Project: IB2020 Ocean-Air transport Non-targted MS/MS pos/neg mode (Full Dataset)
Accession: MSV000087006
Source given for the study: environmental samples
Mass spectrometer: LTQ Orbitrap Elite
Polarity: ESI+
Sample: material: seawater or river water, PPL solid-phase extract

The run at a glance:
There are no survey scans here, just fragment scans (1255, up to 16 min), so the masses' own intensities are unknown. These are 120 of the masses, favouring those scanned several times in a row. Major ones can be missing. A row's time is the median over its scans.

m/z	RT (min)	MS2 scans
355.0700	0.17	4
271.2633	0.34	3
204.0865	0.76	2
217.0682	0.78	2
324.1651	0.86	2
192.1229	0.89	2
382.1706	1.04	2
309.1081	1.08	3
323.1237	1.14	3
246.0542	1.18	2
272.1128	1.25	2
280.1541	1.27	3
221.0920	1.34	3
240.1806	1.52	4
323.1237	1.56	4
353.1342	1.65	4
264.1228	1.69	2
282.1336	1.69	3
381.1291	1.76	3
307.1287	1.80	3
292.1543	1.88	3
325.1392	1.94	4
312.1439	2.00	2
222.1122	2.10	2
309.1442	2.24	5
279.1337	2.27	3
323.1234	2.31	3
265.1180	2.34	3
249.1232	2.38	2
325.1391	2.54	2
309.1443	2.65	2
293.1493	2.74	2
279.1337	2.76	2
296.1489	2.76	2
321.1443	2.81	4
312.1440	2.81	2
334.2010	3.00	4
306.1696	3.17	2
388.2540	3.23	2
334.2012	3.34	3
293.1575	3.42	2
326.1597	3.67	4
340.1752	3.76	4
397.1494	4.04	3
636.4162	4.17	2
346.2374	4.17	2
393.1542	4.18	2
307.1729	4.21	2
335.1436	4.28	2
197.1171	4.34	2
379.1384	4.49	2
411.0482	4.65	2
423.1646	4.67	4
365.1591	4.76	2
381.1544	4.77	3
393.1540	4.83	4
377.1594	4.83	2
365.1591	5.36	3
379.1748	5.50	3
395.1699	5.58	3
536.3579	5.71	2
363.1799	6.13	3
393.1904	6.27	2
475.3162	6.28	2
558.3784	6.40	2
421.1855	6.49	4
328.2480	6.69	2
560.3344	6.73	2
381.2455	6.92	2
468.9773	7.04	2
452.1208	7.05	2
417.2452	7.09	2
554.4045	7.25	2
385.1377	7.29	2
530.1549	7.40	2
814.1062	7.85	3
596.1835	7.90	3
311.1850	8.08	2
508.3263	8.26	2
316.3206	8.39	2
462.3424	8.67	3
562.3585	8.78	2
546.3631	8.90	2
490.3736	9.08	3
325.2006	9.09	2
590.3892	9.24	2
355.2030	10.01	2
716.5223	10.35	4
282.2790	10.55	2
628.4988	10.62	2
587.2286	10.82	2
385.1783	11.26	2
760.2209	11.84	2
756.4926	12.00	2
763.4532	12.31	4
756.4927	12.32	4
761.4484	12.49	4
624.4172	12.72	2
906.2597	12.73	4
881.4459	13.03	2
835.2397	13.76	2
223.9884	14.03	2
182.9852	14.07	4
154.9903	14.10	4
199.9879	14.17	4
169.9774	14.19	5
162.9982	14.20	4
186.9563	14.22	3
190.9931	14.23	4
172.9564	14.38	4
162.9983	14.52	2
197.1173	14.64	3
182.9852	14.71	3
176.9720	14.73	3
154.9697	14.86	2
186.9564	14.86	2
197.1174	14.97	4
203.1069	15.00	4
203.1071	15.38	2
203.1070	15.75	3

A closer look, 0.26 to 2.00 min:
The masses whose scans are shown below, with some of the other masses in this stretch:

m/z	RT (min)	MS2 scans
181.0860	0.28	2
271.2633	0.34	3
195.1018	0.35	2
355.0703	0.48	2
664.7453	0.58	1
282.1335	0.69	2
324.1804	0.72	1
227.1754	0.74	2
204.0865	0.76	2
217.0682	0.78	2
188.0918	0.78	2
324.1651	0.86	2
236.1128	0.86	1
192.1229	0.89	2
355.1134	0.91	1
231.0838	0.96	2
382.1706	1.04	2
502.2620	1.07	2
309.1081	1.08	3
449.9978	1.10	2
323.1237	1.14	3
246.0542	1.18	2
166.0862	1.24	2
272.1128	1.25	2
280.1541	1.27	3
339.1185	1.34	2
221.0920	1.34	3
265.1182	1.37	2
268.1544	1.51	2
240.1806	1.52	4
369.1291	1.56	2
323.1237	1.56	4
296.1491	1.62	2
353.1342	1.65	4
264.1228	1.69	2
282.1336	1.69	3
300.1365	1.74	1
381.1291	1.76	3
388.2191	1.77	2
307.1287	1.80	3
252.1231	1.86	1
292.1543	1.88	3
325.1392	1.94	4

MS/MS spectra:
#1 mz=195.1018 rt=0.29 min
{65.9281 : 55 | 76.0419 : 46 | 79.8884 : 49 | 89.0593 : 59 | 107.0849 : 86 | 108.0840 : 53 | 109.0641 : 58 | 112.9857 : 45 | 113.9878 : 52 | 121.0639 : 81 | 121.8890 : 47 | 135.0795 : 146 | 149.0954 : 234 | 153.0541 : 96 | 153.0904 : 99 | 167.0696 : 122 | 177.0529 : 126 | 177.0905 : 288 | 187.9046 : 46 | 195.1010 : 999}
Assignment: C11H15O3+; most likely C11H14O3 as [M+H]+. No structure assigned. (p = 0.93).
Peaks:
- 107.0849 C8H11+ (loss of C3H4O3)
- 109.0641 C7H9O+ (loss of C4H6O2)
- 121.0639 C8H9O+ (loss of C3H6O2)
- 135.0795 C9H11O+ (loss of C2H4O2)
- 149.0954 C10H13O+ (loss of CH2O2)
- 153.0541 C8H9O3+ (loss of C3H6)
- 153.0904 C9H13O2+ (loss of C2H2O)
- 167.0696 C9H11O3+ (loss of C2H4)
- 177.0905 C11H13O2+ (loss of H2O)
- 195.1010 precursor

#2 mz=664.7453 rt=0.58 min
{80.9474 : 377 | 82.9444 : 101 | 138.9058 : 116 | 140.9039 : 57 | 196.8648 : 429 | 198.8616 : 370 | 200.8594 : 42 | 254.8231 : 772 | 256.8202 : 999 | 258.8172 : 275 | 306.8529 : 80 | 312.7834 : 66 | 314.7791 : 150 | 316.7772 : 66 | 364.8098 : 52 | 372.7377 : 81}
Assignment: Likely inorganic or metal-containing ion. (p = 0.80)

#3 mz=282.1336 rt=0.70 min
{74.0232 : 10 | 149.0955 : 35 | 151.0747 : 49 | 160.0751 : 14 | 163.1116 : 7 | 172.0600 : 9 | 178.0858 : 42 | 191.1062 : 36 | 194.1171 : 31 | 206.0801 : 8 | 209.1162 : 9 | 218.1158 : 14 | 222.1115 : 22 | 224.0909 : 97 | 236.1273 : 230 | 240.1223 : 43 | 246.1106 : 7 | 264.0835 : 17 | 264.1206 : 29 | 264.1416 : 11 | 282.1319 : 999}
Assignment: C14H20NO5+; most likely C14H19NO5 as [M+H]+. No structure assigned. (p = 0.94). Likely class: Carboxylic acids and derivatives.
Peaks:
- 74.0232 C2H4NO2+
- 149.0955 C10H13O+
- 151.0747 C9H11O2+
- 160.0751 C10H10NO+
- 172.0600 C7H10NO4+
- 178.0858 C10H12NO2+
- 191.1062 C12H15O2+ (loss of C2H5NO3)
- 194.1171 C11H16NO2+ (loss of C3H4O3)
- 218.1158 C13H16NO2+ (loss of CH2O2 + H2O)
- 222.1115 C12H16NO3+ (loss of C2H4O2)
- 224.0909 C11H14NO4+ (loss of C3H6O)
- 236.1273 C13H18NO3+ (loss of CH2O2)
- 240.1223 C12H18NO4+ (loss of C2H2O)
- 282.1319 precursor
Ranked candidates for C14H19NO5 [M+H]+:
- CC(=O)C=CC=C(C)C1CNC(C(=O)O)C1CC(=O)O (in silico) 0.22
- something else 0.78

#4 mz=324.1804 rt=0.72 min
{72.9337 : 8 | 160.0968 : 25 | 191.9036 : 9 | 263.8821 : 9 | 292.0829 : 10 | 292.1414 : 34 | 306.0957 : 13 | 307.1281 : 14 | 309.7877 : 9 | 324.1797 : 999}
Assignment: Ion formula probably C17H26NO5+. This spectrum alone may not be enough to confirm it.

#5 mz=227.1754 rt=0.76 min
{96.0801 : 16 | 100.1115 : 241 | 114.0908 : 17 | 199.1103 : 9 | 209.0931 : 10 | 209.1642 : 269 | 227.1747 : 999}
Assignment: Ion formula C12H23N2O2+; adduct and structure open. (p = 0.99).
Peaks:
- 96.0801 C6H10N+
- 100.1115 C6H14N+
- 114.0908 C6H12NO+
- 209.1642 C12H21N2O+ (loss of H2O)
- 227.1747 precursor

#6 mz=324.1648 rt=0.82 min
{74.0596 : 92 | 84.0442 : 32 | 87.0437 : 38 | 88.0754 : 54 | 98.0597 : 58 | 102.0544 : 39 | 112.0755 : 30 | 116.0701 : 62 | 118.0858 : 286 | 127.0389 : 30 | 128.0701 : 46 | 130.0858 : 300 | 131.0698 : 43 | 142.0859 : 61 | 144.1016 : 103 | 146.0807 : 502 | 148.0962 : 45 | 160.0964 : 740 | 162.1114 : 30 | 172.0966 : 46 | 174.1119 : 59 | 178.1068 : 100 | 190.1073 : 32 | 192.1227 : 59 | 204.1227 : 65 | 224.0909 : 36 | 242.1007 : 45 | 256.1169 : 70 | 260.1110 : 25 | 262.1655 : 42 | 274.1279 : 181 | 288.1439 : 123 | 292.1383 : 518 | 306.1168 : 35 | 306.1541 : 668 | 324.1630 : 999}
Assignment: Ion formula C13H26NO8+; adduct and structure open. (p = 0.97). Likely class: Organooxygen compounds.
Peaks:
- 74.0596 C3H8NO+
- 84.0442 C4H6NO+
- 87.0437 C4H7O2+
- 88.0754 C4H10NO+
- 98.0597 C5H8NO+
- 102.0544 C4H8NO2+
- 112.0755 C6H10NO+
- 116.0701 C5H10NO2+
- 118.0858 C5H12NO2+
- 128.0701 C6H10NO2+
- 130.0858 C6H12NO2+
- 131.0698 C6H11O3+
- 142.0859 C7H12NO2+
- 144.1016 C7H14NO2+
- 146.0807 C6H12NO3+
- 148.0962 C6H14NO3+
- 160.0964 C7H14NO3+
- 162.1114 C7H16NO3+
- 172.0966 C8H14NO3+
- 174.1119 C8H16NO3+
- 178.1068 C7H16NO4+
- 190.1073 C8H16NO4+
- 192.1227 C8H18NO4+
- 204.1227 C9H18NO4+
- 224.0909 C11H14NO4+
- 242.1007 C11H16NO5+
- 256.1169 C12H18NO5+
- 274.1279 C12H20NO6+
- 288.1439 C13H22NO6+ (loss of 2 H2O)
- 292.1383 C12H22NO7+ (loss of CH4O)
- 306.1541 C13H24NO7+ (loss of H2O)
- 324.1630 precursor

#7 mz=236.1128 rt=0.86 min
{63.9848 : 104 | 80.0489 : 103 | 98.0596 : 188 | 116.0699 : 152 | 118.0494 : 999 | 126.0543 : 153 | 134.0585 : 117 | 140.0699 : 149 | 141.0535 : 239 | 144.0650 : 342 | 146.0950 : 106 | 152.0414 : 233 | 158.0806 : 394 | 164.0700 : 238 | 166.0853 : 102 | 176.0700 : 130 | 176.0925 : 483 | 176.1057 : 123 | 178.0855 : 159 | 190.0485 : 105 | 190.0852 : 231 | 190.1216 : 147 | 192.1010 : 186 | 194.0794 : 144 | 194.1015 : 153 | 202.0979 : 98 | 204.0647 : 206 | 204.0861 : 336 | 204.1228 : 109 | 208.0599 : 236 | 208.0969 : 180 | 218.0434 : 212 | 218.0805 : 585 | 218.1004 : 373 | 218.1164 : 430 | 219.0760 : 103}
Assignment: Ion formula C9H18NO6+; adduct and structure open. This scan alone may not settle the call.

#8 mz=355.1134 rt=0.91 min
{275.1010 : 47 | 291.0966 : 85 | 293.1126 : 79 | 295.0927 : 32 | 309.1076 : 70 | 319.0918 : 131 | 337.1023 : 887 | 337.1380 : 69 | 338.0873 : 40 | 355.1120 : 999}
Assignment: C15H19N2O8+; most likely C15H18N2O8 as [M+H]+. No structure assigned. (p = 0.87).
Peaks:
- 275.1010 C14H15N2O4+ (loss of CH4O4)
- 291.0966 C14H15N2O5+ (loss of CH2O2 + H2O)
- 293.1126 C14H17N2O5+ (loss of CH2O3)
- 309.1076 C14H17N2O6+ (loss of CH2O2)
- 319.0918 C15H15N2O6+ (loss of 2 H2O)
- 337.1023 C15H17N2O7+ (loss of H2O)
- 355.1120 precursor
Ranked candidates for C15H18N2O8 [M+H]+:
- O=C(O)CCCC(NC=CC1=CC(C(=O)O)=NC(C(=O)O)C1)C(=O)O (in silico) 0.08
- Nc1c(CC(=O)O)c(N)c(CC(=O)O)c(CC(=O)O)c1CCC(=O)O 0.04
- Nc1c(CCC(=O)O)c(CC(=O)O)c(N)c(CC(=O)O)c1CC(=O)O 0.03
- something else 0.85

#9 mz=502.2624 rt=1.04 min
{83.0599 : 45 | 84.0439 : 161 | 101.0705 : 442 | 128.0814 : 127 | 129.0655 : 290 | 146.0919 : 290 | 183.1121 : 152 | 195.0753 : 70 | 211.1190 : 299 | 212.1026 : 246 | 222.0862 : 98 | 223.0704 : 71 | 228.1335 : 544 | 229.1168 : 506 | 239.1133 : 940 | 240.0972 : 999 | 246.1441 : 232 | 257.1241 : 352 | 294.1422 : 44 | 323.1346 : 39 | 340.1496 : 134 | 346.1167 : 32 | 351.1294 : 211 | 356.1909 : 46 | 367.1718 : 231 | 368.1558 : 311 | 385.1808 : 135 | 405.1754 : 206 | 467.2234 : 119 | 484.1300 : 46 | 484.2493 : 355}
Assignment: C20H36N7O8+; most likely C20H35N7O8 as [M+H]+. No structure assigned. (p = 0.93). Likely class: Polypeptides.
Peaks:
- 83.0599 C4H7N2+
- 84.0439 C4H6NO+
- 101.0705 C4H9N2O+
- 128.0814 C5H10N3O+
- 129.0655 C5H9N2O2+
- 146.0919 C5H12N3O2+
- 183.1121 C9H15N2O2+
- 195.0753 C9H11N2O3+
- 211.1190 C9H15N4O2+
- 212.1026 C9H14N3O3+
- 222.0862 C10H12N3O3+
- 223.0704 C10H11N2O4+
- 228.1335 C10H18N3O3+
- 229.1168 C10H17N2O4+
- 239.1133 C10H15N4O3+
- 240.0972 C10H14N3O4+
- 246.1441 C10H20N3O4+
- 257.1241 C10H17N4O4+
- 340.1496 C15H22N3O6+
- 356.1909 C15H26N5O5+
- 367.1718 C15H23N6O5+
- 368.1558 C15H22N5O6+
- 385.1808 C15H25N6O6+
- 405.1754 C19H25N4O6+
- 467.2234 C20H31N6O7+ (loss of H2O + NH3)
- 484.2493 C20H34N7O7+ (loss of H2O)
Ranked candidates for C20H35N7O8 [M+H]+:
- CC(C)C(NC(=O)C(CCC(N)=O)NC(=O)C(CCC(N)=O)NC(=O)C(N)CCC(N)=O)C(=O)O (in silico) 0.17
- something else 0.83

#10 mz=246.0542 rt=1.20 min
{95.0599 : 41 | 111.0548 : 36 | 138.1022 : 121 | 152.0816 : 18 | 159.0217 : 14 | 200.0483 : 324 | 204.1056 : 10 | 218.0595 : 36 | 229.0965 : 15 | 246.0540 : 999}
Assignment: Level 4: C8H11N3O4S | [M+H]+.
Peaks:
- 95.0599 C5H7N2+
- 111.0548 C5H7N2O+
- 138.1022 C7H12N3+
- 152.0816 C7H10N3O+ (loss of CH2O3S)
- 159.0217 C5H7N2O2S+ (loss of C3H5NO2)
- 200.0483 C7H10N3O2S+ (loss of CH2O2)
- 218.0595 C7H12N3O3S+ (loss of CO)
- 246.0540 precursor

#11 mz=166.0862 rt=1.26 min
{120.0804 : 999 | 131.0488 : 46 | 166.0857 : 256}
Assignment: Ion formula C9H12NO2+; adduct and structure open. (p = 1.00).
Peaks:
- 120.0804 C8H10N+ (loss of CH2O2)
- 131.0488 C9H7O+ (loss of H2O + NH3)
- 166.0857 precursor

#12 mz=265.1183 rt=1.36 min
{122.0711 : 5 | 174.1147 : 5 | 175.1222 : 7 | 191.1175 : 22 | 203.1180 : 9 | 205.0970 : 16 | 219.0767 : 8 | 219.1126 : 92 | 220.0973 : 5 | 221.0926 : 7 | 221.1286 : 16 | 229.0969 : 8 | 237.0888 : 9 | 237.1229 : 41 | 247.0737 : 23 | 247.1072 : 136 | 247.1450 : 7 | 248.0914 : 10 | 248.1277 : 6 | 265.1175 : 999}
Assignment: Ion formula C13H17N2O4+; adduct and structure open. (p = 0.99).
Peaks:
- 175.1222 C11H15N2+ (loss of C2H2O4)
- 191.1175 C11H15N2O+ (loss of C2H2O3)
- 203.1180 C12H15N2O+ (loss of CH2O3)
- 205.0970 C11H13N2O2+ (loss of C2H4O2)
- 219.1126 C12H15N2O2+ (loss of CH2O2)
- 221.1286 C12H17N2O2+ (loss of CO2)
- 229.0969 C13H13N2O2+ (loss of 2 H2O)
- 237.1229 C12H17N2O3+ (loss of CO)
- 247.1072 C13H15N2O3+ (loss of H2O)
- 248.0914 C13H14NO4+ (loss of NH3)
- 265.1175 precursor

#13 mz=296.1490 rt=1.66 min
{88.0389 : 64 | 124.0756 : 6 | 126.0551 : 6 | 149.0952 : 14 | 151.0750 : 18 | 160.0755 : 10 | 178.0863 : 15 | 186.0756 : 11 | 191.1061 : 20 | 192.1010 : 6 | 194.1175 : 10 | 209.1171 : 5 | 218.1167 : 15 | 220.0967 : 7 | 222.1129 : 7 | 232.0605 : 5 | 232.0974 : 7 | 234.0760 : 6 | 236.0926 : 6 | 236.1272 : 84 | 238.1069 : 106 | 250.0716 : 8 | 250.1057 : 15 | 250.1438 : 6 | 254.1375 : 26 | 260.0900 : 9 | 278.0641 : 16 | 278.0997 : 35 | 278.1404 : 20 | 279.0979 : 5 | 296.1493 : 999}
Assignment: Ion formula probably C15H22NO5+. (p = 0.82).
Peaks:
- 88.0389 C3H6NO2+
- 124.0756 C7H10NO+
- 126.0551 C6H8NO2+
- 149.0952 C10H13O+
- 151.0750 C9H11O2+
- 160.0755 C10H10NO+
- 178.0863 C10H12NO2+
- 186.0756 C8H12NO4+
- 191.1061 C12H15O2+
- 192.1010 C11H14NO2+
- 194.1175 C11H16NO2+
- 209.1171 C12H17O3+ (loss of C3H5NO2)
- 218.1167 C13H16NO2+ (loss of C2H6O3)
- 220.0967 C12H14NO3+ (loss of C3H8O2)
- 234.0760 C12H12NO4+
- 236.1272 C13H18NO3+ (loss of C2H4O2)
- 238.1069 C12H16NO4+ (loss of C3H6O)
- 250.1057 C13H16NO4+ (loss of C2H6O)
- 250.1438 C14H20NO3+ (loss of CH2O2)
- 254.1375 C13H20NO4+ (loss of C2H2O)
- 296.1493 precursor

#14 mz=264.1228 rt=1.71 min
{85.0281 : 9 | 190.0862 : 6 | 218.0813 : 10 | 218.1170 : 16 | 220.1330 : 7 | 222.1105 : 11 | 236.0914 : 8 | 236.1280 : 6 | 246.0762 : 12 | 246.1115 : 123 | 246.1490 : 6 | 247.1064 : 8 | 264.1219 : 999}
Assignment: C14H18NO4+; most likely C14H17NO4 as [M+H]+. No structure assigned. (p = 0.72).
Peaks:
- 85.0281 C4H5O2+
- 190.0862 C11H12NO2+ (loss of C3H6O2)
- 218.0813 C12H12NO3+ (loss of C2H6O)
- 218.1170 C13H16NO2+ (loss of CH2O2)
- 220.1330 C13H18NO2+ (loss of CO2)
- 236.0914 C12H14NO4+ (loss of C2H4)
- 236.1280 C13H18NO3+ (loss of CO)
- 246.1115 C14H16NO3+ (loss of H2O)
- 264.1219 precursor

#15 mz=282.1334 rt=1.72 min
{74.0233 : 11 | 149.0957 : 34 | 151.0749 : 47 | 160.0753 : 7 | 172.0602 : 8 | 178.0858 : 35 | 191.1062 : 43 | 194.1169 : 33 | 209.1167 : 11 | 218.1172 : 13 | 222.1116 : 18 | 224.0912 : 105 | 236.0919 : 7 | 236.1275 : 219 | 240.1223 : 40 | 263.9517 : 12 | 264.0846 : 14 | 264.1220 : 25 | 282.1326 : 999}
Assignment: C14H20NO5+; most likely C14H19NO5 as [M+H]+. No structure assigned. (p = 0.94). Likely class: Carboxylic acids and derivatives.
Peaks:
- 74.0233 C2H4NO2+
- 149.0957 C10H13O+
- 151.0749 C9H11O2+
- 178.0858 C10H12NO2+
- 191.1062 C12H15O2+ (loss of C2H5NO3)
- 194.1169 C11H16NO2+ (loss of C3H4O3)
- 209.1167 C12H17O3+ (loss of C2H3NO2)
- 218.1172 C13H16NO2+ (loss of CH2O2 + H2O)
- 222.1116 C12H16NO3+ (loss of C2H4O2)
- 224.0912 C11H14NO4+ (loss of C3H6O)
- 236.1275 C13H18NO3+ (loss of CH2O2)
- 240.1223 C12H18NO4+ (loss of C2H2O)
- 264.1220 C14H18NO4+ (loss of H2O)
- 282.1326 precursor
Ranked candidates for C14H19NO5 [M+H]+:
- CC(=O)C=CC=C(C)C1CNC(C(=O)O)C1CC(=O)O (in silico) 0.22
- something else 0.78

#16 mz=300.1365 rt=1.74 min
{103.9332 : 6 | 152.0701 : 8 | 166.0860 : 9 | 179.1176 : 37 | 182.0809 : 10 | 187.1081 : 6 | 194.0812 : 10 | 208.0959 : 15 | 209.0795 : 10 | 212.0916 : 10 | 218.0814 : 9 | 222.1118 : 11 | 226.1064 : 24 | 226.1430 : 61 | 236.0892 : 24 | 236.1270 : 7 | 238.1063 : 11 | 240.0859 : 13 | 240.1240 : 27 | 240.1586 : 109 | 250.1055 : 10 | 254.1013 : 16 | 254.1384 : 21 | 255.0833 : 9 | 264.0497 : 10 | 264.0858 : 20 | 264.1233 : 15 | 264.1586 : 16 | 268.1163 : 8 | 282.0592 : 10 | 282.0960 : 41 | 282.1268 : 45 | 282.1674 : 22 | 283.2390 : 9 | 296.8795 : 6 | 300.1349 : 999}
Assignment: Losses from the precursor: HCl to 264.1586. By mass alone: 166.0860 C9H12NO2+, 152.0701 C8H10NO2+. No confident formula. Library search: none.

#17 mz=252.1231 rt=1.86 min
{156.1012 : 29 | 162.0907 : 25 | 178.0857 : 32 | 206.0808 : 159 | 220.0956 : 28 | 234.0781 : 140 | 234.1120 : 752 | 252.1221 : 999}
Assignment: C13H18NO4+; most likely C13H17NO4 as [M+H]+. No structure assigned. (p = 0.91).
Peaks:
- 178.0857 C10H12NO2+ (loss of C3H6O2)
- 206.0808 C11H12NO3+ (loss of C2H6O)
- 234.1120 C13H16NO3+ (loss of H2O)
- 252.1221 precursor

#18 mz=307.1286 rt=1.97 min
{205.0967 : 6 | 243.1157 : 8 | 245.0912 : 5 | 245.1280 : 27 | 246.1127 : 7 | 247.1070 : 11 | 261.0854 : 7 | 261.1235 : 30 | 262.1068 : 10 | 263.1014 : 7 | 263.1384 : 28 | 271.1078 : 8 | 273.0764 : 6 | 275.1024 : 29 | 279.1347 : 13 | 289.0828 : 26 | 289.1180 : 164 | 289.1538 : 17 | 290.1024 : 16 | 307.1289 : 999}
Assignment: Ion formula C15H19N2O5+; adduct and structure open. (p = 0.99).
Peaks:
- 245.1280 C14H17N2O2+ (loss of CH2O3)
- 247.1070 C13H15N2O3+ (loss of C2H4O2)
- 261.0854 C13H13N2O4+ (loss of C2H6O)
- 262.1068 C14H16NO4+ (loss of CH3NO)
- 263.1384 C14H19N2O3+ (loss of CO2)
- 271.1078 C15H15N2O3+ (loss of 2 H2O)
- 275.1024 C14H15N2O4+ (loss of CH4O)
- 289.1180 C15H17N2O4+ (loss of H2O)
- 307.1289 precursor

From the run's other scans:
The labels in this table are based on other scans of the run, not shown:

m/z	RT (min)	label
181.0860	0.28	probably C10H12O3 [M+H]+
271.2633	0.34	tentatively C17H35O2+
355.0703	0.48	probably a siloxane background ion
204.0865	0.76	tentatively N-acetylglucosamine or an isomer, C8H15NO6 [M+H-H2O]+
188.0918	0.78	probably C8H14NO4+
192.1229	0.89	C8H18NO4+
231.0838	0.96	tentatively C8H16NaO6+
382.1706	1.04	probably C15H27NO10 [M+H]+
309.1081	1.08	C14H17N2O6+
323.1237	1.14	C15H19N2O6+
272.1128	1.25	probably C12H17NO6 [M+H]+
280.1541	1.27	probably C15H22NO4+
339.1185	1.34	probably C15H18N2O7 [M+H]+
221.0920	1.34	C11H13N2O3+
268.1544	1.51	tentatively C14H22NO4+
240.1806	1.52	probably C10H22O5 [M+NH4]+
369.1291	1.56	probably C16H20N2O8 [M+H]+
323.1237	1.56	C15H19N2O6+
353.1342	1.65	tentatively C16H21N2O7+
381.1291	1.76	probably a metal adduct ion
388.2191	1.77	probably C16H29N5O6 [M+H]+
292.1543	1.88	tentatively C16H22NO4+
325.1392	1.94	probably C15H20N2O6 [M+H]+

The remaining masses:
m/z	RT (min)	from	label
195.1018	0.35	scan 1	probably C11H14O3 [M+H]+
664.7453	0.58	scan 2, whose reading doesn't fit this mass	unknown
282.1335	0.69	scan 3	probably C14H19NO5 [M+H]+
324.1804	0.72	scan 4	tentatively C17H26NO5+
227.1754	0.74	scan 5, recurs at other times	C12H23N2O2+ (perhaps background, or a peak's tail)
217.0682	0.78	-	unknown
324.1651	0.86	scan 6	C13H26NO8+
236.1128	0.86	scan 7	probably C9H18NO6+
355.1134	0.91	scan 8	probably C15H18N2O8 [M+H]+
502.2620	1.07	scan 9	probably C20H35N7O8 [M+H]+
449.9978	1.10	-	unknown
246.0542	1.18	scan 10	probably C8H11N3O4S [M+H]+
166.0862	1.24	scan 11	C9H12NO2+
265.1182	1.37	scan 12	C13H17N2O4+
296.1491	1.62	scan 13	tentatively C15H22NO5+
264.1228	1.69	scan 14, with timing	probably [M+H-H2O]+ of the molecule that gives 282.1336 (C14H19NO5)
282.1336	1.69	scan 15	probably C14H19NO5 [M+H]+
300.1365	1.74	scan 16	unknown
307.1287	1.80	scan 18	C15H19N2O5+
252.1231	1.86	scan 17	probably C13H17NO4 [M+H]+

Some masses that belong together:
- At 1.69 min, 2 masses probably come from one molecule, C14H19NO5: 282.1336 [M+H]+ and 264.1228 [M+H-H2O]+.